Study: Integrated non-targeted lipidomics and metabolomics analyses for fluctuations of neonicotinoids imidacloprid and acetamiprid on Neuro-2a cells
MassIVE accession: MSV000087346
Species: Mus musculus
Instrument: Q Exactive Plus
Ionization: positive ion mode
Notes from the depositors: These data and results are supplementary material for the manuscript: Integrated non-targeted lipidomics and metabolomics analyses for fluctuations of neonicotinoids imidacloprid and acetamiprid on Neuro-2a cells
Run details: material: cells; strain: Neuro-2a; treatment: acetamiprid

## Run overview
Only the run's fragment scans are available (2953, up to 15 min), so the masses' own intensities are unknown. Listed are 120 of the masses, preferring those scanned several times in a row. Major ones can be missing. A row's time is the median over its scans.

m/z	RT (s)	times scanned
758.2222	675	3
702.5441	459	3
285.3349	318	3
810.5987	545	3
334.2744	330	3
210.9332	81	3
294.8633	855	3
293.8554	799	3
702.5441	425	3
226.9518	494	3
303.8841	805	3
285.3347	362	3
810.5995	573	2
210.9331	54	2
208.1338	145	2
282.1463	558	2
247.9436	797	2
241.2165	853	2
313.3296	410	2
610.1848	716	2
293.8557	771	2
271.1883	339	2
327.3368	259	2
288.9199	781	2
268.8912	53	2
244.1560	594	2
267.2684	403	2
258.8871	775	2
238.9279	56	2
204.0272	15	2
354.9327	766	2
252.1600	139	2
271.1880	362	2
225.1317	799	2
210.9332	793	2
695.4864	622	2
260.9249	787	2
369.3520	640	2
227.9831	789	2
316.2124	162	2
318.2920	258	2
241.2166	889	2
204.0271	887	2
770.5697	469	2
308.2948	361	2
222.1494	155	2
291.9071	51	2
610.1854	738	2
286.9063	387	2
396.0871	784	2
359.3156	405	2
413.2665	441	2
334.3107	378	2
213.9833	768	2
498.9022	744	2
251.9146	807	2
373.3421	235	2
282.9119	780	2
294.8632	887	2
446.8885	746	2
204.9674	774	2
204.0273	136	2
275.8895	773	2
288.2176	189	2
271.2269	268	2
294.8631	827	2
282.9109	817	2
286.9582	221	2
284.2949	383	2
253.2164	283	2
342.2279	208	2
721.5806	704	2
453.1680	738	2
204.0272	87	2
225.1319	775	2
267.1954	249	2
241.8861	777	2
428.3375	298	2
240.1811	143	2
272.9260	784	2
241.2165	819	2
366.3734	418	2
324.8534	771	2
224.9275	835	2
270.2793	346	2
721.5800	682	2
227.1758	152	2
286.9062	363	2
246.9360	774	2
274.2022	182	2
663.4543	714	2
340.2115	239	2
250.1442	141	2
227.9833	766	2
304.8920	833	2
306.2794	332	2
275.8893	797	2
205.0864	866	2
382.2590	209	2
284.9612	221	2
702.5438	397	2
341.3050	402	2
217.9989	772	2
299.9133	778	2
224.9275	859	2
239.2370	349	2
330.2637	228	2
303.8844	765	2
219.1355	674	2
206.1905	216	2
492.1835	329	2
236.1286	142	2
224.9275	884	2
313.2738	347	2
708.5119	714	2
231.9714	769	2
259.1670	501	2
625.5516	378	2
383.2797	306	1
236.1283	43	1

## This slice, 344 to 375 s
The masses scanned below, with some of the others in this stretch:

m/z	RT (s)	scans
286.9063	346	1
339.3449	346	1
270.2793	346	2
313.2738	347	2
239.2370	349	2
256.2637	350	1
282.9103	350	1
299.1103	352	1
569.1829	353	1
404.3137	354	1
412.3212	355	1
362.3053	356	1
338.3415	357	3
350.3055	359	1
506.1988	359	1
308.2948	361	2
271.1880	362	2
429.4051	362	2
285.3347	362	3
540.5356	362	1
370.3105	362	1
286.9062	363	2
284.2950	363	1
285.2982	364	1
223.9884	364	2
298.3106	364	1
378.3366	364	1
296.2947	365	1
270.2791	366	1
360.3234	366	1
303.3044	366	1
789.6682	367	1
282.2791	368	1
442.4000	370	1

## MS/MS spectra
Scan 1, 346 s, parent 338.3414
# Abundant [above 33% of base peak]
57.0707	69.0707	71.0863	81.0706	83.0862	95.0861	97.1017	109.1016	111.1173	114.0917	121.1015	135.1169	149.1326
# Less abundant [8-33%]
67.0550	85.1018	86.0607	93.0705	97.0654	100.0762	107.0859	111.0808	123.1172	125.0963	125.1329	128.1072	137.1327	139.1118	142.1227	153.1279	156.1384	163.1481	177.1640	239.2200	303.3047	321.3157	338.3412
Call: Ion formula C22H44NO+; adduct and structure open. Likely class: Fatty Acyls.

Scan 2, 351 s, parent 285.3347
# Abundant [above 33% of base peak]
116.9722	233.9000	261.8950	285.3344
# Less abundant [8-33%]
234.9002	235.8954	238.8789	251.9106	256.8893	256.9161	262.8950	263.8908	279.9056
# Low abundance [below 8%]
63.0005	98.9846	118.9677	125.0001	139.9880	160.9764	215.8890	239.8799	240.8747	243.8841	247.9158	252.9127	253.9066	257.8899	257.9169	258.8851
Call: Likely inorganic or metal-containing ion.

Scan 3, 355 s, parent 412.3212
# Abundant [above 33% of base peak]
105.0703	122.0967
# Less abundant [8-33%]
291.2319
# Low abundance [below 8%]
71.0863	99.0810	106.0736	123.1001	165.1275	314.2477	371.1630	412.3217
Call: Ion formula C27H42NO2+; adduct and structure open.

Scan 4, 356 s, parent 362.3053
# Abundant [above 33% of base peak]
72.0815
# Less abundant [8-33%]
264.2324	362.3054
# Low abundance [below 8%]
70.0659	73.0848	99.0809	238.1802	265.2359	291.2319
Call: Ion formula C23H40NO2+; adduct and structure open. Likely class: Pyrrolidines.

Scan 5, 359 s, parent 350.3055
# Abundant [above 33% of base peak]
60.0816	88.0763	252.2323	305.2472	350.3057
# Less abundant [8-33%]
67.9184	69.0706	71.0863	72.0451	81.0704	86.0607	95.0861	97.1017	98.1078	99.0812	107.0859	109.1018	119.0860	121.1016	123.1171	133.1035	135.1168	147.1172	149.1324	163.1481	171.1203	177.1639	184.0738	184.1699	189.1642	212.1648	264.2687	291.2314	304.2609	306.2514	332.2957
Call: Ion C22H40NO2+; neutral C22H39NO2, RDBE 4; structure open.

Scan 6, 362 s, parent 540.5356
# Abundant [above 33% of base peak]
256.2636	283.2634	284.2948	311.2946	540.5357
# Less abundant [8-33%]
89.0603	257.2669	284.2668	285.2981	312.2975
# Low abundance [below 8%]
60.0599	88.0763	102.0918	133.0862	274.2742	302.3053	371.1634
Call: Ion formula C34H70NO3+; adduct and structure open.

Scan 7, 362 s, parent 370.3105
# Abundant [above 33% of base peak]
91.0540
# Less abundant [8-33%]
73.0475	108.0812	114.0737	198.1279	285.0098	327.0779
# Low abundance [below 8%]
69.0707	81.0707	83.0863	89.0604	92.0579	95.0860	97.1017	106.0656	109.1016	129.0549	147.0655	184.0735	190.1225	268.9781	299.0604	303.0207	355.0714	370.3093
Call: Likely the lipid FA 18:2 amide of benzylamine (C25H39NO, [M+H]+).

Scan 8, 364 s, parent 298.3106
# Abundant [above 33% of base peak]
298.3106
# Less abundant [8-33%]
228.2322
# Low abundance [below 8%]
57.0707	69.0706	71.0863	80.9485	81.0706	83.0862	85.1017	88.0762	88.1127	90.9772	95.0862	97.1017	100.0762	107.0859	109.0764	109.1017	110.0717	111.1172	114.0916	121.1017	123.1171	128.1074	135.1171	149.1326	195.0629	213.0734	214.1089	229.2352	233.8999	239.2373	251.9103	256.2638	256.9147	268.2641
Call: Likely formula C19H39NO ([M+H]+, ion C19H40NO+).

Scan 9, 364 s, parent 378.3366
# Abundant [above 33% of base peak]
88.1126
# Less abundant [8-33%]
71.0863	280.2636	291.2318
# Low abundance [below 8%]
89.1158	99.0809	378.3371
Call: Likely formula C24H43NO2 ([M+H]+, ion C24H44NO2+). Likely class: Fatty Acyls.

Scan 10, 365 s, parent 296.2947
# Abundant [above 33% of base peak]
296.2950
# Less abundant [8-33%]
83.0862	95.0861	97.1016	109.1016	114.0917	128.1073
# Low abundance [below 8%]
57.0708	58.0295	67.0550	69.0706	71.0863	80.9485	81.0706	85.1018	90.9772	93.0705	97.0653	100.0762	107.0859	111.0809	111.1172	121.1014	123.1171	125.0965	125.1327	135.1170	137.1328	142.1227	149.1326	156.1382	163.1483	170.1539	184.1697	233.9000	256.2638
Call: Ion formula probably C19H38NO+.

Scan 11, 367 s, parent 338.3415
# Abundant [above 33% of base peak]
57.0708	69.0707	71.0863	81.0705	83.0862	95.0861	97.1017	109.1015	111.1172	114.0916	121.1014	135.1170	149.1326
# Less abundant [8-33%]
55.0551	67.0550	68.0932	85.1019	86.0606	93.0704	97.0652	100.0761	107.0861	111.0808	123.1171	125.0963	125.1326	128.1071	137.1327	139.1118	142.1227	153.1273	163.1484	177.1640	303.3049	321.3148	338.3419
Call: Ion formula C22H44NO+; adduct and structure open. Likely class: Fatty Acyls.

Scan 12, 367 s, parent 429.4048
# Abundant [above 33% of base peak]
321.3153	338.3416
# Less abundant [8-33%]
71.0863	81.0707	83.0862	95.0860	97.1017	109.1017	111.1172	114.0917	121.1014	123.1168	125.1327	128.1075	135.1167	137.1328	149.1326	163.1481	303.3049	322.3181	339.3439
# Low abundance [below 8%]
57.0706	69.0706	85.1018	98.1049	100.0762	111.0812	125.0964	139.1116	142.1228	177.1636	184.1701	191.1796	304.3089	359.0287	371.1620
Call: Ion formula probably C25H53N2O3+. This scan alone may not settle the call.

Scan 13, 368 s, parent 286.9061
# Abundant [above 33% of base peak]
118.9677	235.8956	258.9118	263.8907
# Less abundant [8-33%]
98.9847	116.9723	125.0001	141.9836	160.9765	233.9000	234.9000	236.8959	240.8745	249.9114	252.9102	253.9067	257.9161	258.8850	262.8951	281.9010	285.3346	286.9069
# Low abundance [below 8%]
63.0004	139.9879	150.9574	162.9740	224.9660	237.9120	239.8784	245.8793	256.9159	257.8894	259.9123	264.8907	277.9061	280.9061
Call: Likely inorganic or metal-containing ion.

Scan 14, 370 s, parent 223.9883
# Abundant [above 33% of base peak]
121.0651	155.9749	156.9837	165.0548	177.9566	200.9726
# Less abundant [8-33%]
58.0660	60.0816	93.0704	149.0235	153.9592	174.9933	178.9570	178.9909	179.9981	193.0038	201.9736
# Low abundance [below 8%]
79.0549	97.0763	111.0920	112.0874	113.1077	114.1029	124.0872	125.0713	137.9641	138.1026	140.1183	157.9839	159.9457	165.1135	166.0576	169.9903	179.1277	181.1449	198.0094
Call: Likely inorganic or metal-containing ion. This scan alone may not settle the call.

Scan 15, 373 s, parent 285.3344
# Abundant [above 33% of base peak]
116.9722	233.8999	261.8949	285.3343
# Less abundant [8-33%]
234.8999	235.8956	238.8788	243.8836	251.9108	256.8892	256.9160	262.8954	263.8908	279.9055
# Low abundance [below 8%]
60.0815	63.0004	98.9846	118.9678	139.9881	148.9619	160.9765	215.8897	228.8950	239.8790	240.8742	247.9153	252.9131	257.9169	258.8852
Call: Likely inorganic or metal-containing ion.

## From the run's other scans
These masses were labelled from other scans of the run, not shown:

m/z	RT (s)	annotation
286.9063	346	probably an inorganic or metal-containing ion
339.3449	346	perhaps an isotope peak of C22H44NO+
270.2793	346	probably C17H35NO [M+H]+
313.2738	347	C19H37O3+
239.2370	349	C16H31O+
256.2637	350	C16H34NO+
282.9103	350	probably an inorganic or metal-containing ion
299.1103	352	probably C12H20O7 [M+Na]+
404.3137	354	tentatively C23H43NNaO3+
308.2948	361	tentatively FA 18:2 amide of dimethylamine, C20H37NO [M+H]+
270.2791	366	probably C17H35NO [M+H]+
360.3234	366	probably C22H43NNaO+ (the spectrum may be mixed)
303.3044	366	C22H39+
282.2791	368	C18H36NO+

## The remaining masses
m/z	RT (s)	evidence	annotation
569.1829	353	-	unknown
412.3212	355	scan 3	C27H42NO2+
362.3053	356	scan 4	C23H40NO2+
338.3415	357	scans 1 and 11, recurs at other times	C22H44NO+ (perhaps background, or a peak's tail)
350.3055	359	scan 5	C22H40NO2+
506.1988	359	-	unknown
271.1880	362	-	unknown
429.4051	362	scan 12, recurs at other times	tentatively C25H53N2O3+ (perhaps background, or a peak's tail)
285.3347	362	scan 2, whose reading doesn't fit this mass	unknown
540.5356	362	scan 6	C34H70NO3+
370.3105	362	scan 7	likely FA 18:2 amide of benzylamine, C25H39NO [M+H]+
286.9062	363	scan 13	probably an inorganic or metal-containing ion
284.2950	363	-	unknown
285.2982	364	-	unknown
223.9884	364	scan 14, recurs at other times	probably an inorganic or metal-containing ion (perhaps background, or a peak's tail)
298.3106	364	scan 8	probably C19H39NO [M+H]+
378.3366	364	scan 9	probably C24H43NO2 [M+H]+
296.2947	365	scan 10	tentatively C19H38NO+
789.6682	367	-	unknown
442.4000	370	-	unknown